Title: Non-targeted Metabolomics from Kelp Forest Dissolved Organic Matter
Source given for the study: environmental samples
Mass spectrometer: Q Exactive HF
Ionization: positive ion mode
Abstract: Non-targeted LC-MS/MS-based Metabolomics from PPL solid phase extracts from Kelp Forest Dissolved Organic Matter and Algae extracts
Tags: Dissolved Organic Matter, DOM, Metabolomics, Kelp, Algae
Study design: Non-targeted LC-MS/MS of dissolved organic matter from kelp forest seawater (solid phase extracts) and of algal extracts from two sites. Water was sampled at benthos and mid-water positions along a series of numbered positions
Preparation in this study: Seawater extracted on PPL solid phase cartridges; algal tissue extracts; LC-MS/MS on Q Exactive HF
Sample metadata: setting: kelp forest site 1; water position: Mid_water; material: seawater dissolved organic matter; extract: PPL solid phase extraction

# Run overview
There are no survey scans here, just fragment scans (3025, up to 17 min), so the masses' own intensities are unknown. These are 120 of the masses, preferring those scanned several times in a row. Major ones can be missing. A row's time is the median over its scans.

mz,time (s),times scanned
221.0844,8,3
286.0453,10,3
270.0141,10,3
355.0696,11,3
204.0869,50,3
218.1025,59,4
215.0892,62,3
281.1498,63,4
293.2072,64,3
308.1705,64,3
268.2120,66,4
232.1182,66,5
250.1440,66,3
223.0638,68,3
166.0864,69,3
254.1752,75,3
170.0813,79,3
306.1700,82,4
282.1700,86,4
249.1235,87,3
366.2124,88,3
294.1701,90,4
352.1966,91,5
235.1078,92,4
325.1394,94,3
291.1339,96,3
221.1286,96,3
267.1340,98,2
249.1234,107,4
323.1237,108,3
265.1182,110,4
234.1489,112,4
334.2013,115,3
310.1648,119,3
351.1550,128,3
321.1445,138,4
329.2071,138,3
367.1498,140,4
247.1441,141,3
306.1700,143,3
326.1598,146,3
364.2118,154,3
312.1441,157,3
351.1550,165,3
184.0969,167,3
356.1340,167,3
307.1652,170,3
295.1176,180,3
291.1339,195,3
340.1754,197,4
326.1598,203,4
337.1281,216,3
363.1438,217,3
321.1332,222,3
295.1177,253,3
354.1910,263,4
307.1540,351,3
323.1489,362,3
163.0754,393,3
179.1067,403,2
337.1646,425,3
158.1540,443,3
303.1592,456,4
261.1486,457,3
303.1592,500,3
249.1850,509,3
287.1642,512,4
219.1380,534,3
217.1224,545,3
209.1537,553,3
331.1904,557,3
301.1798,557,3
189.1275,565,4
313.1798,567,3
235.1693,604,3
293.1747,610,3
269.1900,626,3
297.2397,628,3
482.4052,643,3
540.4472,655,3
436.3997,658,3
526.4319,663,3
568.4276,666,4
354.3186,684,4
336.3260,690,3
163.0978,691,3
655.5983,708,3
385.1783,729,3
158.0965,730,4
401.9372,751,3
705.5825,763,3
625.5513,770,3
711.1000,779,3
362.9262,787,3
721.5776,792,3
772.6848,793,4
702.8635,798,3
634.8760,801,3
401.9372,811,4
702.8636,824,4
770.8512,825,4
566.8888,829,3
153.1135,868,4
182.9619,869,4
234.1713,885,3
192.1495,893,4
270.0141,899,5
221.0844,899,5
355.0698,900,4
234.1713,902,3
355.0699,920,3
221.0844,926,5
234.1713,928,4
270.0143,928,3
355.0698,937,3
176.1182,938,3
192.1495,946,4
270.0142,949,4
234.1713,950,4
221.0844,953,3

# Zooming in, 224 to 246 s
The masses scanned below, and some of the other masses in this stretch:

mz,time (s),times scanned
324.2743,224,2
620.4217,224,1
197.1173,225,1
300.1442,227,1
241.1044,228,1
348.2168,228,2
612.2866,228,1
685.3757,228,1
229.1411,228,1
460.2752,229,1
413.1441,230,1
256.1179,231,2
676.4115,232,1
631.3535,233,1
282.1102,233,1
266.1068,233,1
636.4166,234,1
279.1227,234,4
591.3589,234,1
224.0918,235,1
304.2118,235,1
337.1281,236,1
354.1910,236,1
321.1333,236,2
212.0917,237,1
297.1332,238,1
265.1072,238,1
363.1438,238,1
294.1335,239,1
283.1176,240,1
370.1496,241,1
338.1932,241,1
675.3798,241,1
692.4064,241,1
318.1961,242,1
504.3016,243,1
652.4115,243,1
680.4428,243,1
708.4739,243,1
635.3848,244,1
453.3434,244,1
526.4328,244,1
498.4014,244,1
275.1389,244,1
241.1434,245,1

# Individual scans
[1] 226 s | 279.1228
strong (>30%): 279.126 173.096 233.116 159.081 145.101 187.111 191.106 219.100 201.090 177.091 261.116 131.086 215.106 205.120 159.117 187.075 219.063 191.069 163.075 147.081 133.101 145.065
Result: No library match. No formula scored well. Losses from the precursor: CH2O2 + H2O to 215.106, C5H8O4 to 147.081. By mass alone: 159.117 C12H15+, 145.101 C11H13+, 133.101 C10H13+, 131.086 C10H11+.

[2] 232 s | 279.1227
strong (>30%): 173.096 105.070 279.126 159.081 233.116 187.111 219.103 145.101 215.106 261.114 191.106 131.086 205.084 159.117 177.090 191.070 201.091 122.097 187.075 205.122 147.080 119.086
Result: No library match. Candidate ion formulas, none certain: C15H19O5+ 0.91. The first would be C15H18O5 as [M+H]+. Assuming C15H19O5+: assigned product ions: 261.114 C15H17O4+, 219.103 C13H15O3+, 215.106 C14H15O2+, 201.091 C13H13O2+, 191.070 C11H11O3+, 187.111 C13H15O+, 173.096 C12H13O+, 159.117 C12H15+, 159.081 C11H11O+, 147.080 C10H11O+, 145.101 C11H13+, 131.086 C10H11+, 119.086 C9H11+, 105.070 C8H9+. Losses from the precursor: H2O to 261.114, C2H4O2 to 219.103, CH2O2 + H2O to 215.106, C5H8O4 to 147.080.

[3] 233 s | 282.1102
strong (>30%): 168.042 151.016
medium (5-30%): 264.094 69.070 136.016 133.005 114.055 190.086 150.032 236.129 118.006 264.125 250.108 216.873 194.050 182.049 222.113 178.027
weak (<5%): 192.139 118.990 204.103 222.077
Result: Probably not a sample metabolite as such: calcium adduct ion, CaC8H22N2O6+. Estimated probability 0.60.

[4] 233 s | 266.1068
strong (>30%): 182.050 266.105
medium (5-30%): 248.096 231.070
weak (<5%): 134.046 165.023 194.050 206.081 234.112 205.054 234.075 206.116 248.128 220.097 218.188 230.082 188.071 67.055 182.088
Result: Likely CSc1nc(NCC=C(C)CO)c2[nH]cnc2n1 (C11H15N5OS, [M+H]+). Estimated probability 0.80. Class: Imidazopyrimidines.
Chance of each structure for C11H15N5OS [M+H]+:
CSc1nc(NCC=C(C)CO)c2[nH]cnc2n1: 0.80
not listed: 0.20
Peak formulas, by exact mass:
182.050 C6H8N5S+ (piece *Nc1nc(SC)nc2nc[nH]c12)
231.070 C11H11N4S+ (loss of H2O + NH3)
266.105 C11H16N5OS+ precursor

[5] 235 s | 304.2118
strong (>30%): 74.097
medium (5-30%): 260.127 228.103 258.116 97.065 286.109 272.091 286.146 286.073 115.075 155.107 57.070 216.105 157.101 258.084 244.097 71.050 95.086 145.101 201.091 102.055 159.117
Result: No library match. Candidate ion formulas, none certain: C15H30NO5+ 0.48. By mass alone: 155.107 C9H15O2+, 102.055 C4H8NO2+, 97.065 C6H9O+, 95.086 C7H11+, 74.097 C4H12N+, 71.050 C4H7O+, 57.070 C4H9+.

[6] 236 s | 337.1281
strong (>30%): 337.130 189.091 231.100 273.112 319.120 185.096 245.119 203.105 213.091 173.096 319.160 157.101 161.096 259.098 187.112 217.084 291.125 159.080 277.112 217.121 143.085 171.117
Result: Likely formula C17H20O7 ([M+H]+, ion C17H21O7+). Estimated probability 0.87.
Peak formulas, by exact mass:
143.085 C11H11+ (loss of C6H10O7)
157.101 C12H13+ (loss of C5H8O7)
159.080 C11H11O+ (loss of C6H10O6)
161.096 C11H13O+ (loss of C6H8O6)
171.117 C13H15+ (loss of C4H6O7)
173.096 C12H13O+ (loss of C5H8O6)
185.096 C13H13O+ (loss of C4H8O6)
187.112 C13H15O+ (loss of C4H6O6)
189.091 C12H13O2+ (loss of C5H8O5)
213.091 C14H13O2+ (loss of C3H8O5)
273.112 C16H17O4+ (loss of CH2O2 + H2O)
337.130 C17H21O7+ precursor

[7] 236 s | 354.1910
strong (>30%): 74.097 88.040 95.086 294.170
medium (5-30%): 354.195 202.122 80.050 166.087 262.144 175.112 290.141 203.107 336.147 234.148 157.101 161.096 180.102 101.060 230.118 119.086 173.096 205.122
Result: Likely formula C18H27NO6 ([M+H]+, ion C18H28NO6+). Estimated probability 0.85. Class: Carboxylic acids and derivatives.
Peak formulas, by exact mass:
74.097 C4H12N+
80.050 C5H6N+
88.040 C3H6NO2+
95.086 C7H11+
101.060 C5H9O2+
119.086 C9H11+
157.101 C12H13+ (loss of C6H15NO6)
161.096 C11H13O+ (loss of C7H15NO5)
166.087 C9H12NO2+ (loss of C9H16O4)
173.096 C12H13O+ (loss of C6H15NO5)
175.112 C12H15O+ (loss of C6H13NO5)
180.102 C10H14NO2+ (loss of C8H14O4)
202.122 C13H16NO+ (loss of C5H12O5)
203.107 C13H15O2+ (loss of C5H13NO4)
205.122 C13H17O2+ (loss of C5H11NO4)
262.144 C15H20NO3+ (loss of C3H8O3)
294.170 C16H24NO4+ (loss of C2H4O2)
354.195 C18H28NO6+ precursor

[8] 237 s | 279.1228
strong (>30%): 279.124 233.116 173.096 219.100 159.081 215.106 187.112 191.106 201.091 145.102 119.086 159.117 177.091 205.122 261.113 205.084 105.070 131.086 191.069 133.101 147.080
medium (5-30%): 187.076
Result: Composition C15H19O5+; not identified further. Estimated probability 1.00.
Peak formulas, by exact mass:
105.070 C8H9+ (loss of C7H10O5)
119.086 C9H11+ (loss of C6H8O5)
131.086 C10H11+ (loss of C5H8O5)
133.101 C10H13+ (loss of C5H6O5)
145.102 C11H13+ (loss of C4H6O5)
147.080 C10H11O+ (loss of C5H8O4)
159.081 C11H11O+ (loss of C4H8O4)
159.117 C12H15+ (loss of C3H4O5)
173.096 C12H13O+ (loss of C3H6O4)
177.091 C11H13O2+ (loss of C4H6O3)
187.076 C12H11O2+ (loss of C3H8O3)
187.112 C13H15O+ (loss of C2H4O4)
201.091 C13H13O2+ (loss of C2H6O3)
215.106 C14H15O2+ (loss of CH2O2 + H2O)
261.113 C15H17O4+ (loss of H2O)
279.124 C15H19O5+ precursor

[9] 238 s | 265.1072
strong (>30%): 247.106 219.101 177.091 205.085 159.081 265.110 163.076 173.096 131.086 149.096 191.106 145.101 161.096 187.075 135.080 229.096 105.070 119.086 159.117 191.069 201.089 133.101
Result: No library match. No formula scored well. Losses from the precursor: C2H2O3 to 191.106. By mass alone: 173.096 C12H13O+, 161.096 C11H13O+, 159.081 C11H11O+, 149.096 C10H13O+, 145.101 C11H13+, 135.080 C9H11O+, 133.101 C10H13+, 131.086 C10H11+, 119.086 C9H11+, 105.070 C8H9+.

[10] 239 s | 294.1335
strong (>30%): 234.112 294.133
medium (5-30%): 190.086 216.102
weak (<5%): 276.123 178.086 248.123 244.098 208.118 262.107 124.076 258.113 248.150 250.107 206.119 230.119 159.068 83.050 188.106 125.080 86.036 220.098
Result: Likely formula C15H19NO5 ([M+H]+, ion C15H20NO5+). Estimated probability 0.74.
Peak formulas, by exact mass:
178.086 C10H12NO2+ (loss of C5H8O3)
190.086 C11H12NO2+ (loss of C4H8O3)
216.102 C13H14NO2+ (loss of C2H6O3)
234.112 C13H16NO3+ (loss of C2H4O2)
294.133 C15H20NO5+ precursor

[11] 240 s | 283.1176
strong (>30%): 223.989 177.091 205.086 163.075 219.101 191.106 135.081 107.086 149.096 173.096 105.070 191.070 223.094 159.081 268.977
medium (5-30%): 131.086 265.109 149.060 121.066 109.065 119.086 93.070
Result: Likely formula C14H18O6 ([M+H]+, ion C14H19O6+). Estimated probability 0.97.
Chance of each structure for C14H18O6 [M+H]+:
CC1CCC2C(=O)C(=O)OC3OC4(C)CCC1C32OO4: 0.37
CC1C(=O)OC2OC3(C)CCC4CC(=O)CC1C42OO3: 0.05
not listed: 0.58
Peak formulas, by exact mass:
93.070 C7H9+ (loss of C7H10O6)
105.070 C8H9+ (loss of C6H10O6)
107.086 C8H11+ (loss of C6H8O6)
109.065 C7H9O+ (loss of C7H10O5)
119.086 C9H11+ (loss of C5H8O6)
121.066 C8H9O+ (loss of C6H10O5)
131.086 C10H11+ (loss of C4H8O6)
135.081 C9H11O+ (loss of C5H8O5)
149.060 C9H9O2+ (loss of C5H10O4)
149.096 C10H13O+ (loss of C4H6O5)
159.081 C11H11O+ (loss of C3H8O5)
163.075 C10H11O2+ (loss of C4H8O4)
173.096 C12H13O+ (loss of C2H6O5)
177.091 C11H13O2+ (loss of C3H6O4)
191.106 C12H15O2+ (loss of C2H4O4)
205.086 C12H13O3+ (loss of C2H6O3)

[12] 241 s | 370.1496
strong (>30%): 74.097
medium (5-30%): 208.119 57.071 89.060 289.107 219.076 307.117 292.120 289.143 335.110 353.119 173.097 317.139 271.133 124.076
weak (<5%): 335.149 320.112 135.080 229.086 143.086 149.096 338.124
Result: Tentative composition C17H24NO8+. Estimated probability 0.77.
Peak formulas, by exact mass:
57.071 C4H9+
89.060 C4H9O2+
135.080 C9H11O+
143.086 C11H11+
149.096 C10H13O+
173.097 C12H13O+ (loss of C5H11NO7)
208.119 C8H18NO5+ (loss of C9H6O3)
229.086 C14H13O3+
307.117 C16H19O6+ (loss of CH5NO2)
338.124 C16H20NO7+ (loss of CH4O)

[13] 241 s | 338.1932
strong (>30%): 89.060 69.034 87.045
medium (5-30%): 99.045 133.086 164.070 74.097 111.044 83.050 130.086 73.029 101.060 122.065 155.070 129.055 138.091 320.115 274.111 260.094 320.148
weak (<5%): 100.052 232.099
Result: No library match. No formula scored well. By mass alone: 155.070 C8H11O3+, 133.086 C6H13O3+, 130.086 C6H12NO2+, 129.055 C6H9O3+, 111.044 C6H7O2+, 101.060 C5H9O2+, 99.045 C5H7O2+, 89.060 C4H9O2+, 87.045 C4H7O2+, 83.050 C5H7O+, 74.097 C4H12N+, 73.029 C3H5O2+, 69.034 C4H5O+. Often a marker: 133.086 (polyethylene glycol unit), 89.060 (polyethylene glycol unit); isomers are possible.

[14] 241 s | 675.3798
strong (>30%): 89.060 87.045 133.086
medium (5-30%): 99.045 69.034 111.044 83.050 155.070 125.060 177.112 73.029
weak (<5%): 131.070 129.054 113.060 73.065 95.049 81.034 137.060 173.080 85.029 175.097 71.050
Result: Tentative composition C30H59O16+. Estimated probability 0.72.
Peak formulas, by exact mass:
69.034 C4H5O+
73.029 C3H5O2+
83.050 C5H7O+
87.045 C4H7O2+
89.060 C4H9O2+
99.045 C5H7O2+
111.044 C6H7O2+
125.060 C7H9O2+
131.070 C6H11O3+
133.086 C6H13O3+
155.070 C8H11O3+
177.112 C8H17O4+

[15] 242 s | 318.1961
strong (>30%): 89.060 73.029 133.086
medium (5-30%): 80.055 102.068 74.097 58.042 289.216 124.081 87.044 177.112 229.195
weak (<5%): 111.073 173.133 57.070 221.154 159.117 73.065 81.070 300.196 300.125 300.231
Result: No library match. No formula scored well. By mass alone: 89.060 C4H9O2+, 87.044 C4H7O2+, 74.097 C4H12N+, 73.029 C3H5O2+. Often a marker: 89.060 (polyethylene glycol unit); isomers are possible.

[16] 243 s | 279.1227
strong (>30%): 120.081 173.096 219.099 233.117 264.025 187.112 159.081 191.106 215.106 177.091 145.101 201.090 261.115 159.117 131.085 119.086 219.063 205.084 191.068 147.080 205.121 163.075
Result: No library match. No formula scored well. Losses from the precursor: CH2O2 to 233.117, C5H8O4 to 147.080. By mass alone: 159.117 C12H15+, 145.101 C11H13+, 131.085 C10H11+, 120.081 C8H10N+, 119.086 C9H11+. Often a marker: 120.081 (phenylalanine immonium); isomers are possible.

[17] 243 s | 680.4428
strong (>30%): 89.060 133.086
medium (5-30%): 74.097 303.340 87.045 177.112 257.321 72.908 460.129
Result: Tentative composition C30H66NO15+. Estimated probability 0.87. Class: Organooxygen compounds.
Peak formulas, by exact mass:
87.045 C4H7O2+
89.060 C4H9O2+
133.086 C6H13O3+
177.112 C8H17O4+

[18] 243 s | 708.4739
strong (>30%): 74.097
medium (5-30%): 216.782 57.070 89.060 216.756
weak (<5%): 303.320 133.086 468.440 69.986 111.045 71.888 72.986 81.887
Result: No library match. No formula scored well. By mass alone: 89.060 C4H9O2+, 74.097 C4H12N+, 57.070 C4H9+.

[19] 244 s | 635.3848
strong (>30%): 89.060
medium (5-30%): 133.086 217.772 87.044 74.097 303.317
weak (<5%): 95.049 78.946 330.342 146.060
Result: Likely HO-PEG14-OH, OCCOCCOCCOCCOCCOCCOCCOCCOCCOCCOCCOCCOCCOCCO (C28H58O15, [M+H]+). Estimated probability 0.79. Class: Organooxygen compounds.
Chance of each structure for C28H58O15 [M+H]+:
HO-PEG14-OH, OCCOCCOCCOCCOCCOCCOCCOCCOCCOCCOCCOCCOCCOCCO: 0.79
not listed: 0.21
Peak formulas, by exact mass:
87.044 C4H7O2+
89.060 C4H9O2+ (piece *CCOCCO)
95.049 C6H7O+
133.086 C6H13O3+ (piece *CCOCCOCCO)

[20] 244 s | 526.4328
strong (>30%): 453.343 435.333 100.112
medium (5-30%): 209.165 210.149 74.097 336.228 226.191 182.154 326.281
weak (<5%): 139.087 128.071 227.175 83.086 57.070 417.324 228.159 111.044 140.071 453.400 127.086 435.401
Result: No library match. No formula scored well. By mass alone: 100.112 C6H14N+, 74.097 C4H12N+.

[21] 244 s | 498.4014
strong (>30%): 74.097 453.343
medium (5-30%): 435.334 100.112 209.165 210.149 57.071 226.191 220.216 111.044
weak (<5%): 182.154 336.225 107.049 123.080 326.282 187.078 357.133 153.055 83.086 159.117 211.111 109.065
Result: Tentative composition C25H56NO8+. This spectrum alone may not be enough to confirm it. Estimated probability 0.51.
Peak formulas, by exact mass:
57.071 C4H9+
111.044 C6H7O2+
182.154 C11H20NO+
210.149 C12H20NO2+
453.343 C23H49O8+ (loss of C2H7N)

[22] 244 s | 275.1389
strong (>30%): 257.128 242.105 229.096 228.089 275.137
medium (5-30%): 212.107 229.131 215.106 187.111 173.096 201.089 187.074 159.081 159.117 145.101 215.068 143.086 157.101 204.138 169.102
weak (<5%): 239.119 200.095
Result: Likely formula C15H18N2O3 ([M+H]+, ion C15H19N2O3+). Estimated probability 0.87.
Peak formulas, by exact mass:
143.086 C11H11+ (loss of C4H8N2O3)
145.101 C11H13+ (loss of C4H6N2O3)
157.101 C12H13+ (loss of C3H6N2O3)
159.081 C11H11O+ (loss of C4H8N2O2)
159.117 C12H15+ (loss of C3H4N2O3)
169.102 C13H13+ (loss of C2H6N2O3)
173.096 C12H13O+ (loss of C3H6N2O2)
187.111 C13H15O+ (loss of C2H4N2O2)
204.138 C13H18NO+ (loss of C2HNO2)
212.107 C14H14NO+ (loss of CH5NO2)
228.089 C13H12N2O2+•
239.119 C15H15N2O+ (loss of 2 H2O)
242.105 C14H14N2O2+•
257.128 C15H17N2O2+ (loss of H2O)
275.137 C15H19N2O3+ precursor

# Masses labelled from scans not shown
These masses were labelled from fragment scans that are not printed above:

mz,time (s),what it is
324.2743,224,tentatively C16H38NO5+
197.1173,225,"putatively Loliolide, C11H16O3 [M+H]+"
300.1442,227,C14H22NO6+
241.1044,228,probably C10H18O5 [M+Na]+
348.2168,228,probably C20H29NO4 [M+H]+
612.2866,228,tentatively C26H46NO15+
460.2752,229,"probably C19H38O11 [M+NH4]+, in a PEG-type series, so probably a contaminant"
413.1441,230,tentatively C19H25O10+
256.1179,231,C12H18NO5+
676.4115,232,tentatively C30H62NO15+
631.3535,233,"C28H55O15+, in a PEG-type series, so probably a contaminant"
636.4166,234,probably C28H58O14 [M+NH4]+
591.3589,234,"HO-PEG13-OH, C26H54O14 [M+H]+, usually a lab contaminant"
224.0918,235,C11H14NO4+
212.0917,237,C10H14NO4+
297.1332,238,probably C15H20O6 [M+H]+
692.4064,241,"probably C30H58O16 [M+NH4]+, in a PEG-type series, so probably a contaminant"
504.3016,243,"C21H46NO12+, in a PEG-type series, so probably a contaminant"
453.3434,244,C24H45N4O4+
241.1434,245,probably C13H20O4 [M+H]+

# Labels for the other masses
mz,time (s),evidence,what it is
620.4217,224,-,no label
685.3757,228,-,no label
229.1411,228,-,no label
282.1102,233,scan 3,probably a calcium adduct ion
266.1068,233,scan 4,"likely CSc1nc(NCC=C(C)CO)c2[nH]cnc2n1, C11H15N5OS [M+H]+"
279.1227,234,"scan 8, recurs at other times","C15H19O5+ (perhaps background, or a peak's tail)"
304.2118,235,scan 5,no label
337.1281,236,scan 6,probably C17H20O7 [M+H]+
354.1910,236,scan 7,probably C18H27NO6 [M+H]+
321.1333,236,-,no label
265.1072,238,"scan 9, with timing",probably [M+H-H2O]+ of the molecule that gives 283.1176 (C14H18O6)
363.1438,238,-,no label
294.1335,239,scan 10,probably C15H19NO5 [M+H]+
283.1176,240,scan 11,probably C14H18O6 [M+H]+
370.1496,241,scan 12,tentatively C17H24NO8+
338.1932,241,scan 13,no label
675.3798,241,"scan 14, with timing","probably [M+H]+ of the molecule that gives 692.4064 (C30H58O16), in a PEG-type series, so probably a contaminant"
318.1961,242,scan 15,no label
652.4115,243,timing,"probably [M+NH4]+ of the molecule that gives 635.3848 (likely HO-PEG14-OH), usually a lab contaminant"
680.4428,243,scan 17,tentatively C30H66NO15+
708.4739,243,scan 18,no label
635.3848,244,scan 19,"likely HO-PEG14-OH, C28H58O15 [M+H]+, usually a lab contaminant"
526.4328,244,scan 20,no label
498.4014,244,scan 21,tentatively C25H56NO8+
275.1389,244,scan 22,probably C15H18N2O3 [M+H]+

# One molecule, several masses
- At 240 s, 2 masses probably come from one molecule, C14H18O6: 283.1176 [M+H]+ and 265.1072 [M+H-H2O]+.
- At 241 s, 2 masses probably come from one molecule, C30H58O16, in a PEG-type series, so probably a contaminant: 692.4064 [M+NH4]+ and 675.3798 [M+H]+.
- At 244 s, 2 masses probably come from one molecule, likely HO-PEG14-OH (C28H58O15), usually a lab contaminant: 635.3848 [M+H]+ and 652.4115 [M+NH4]+.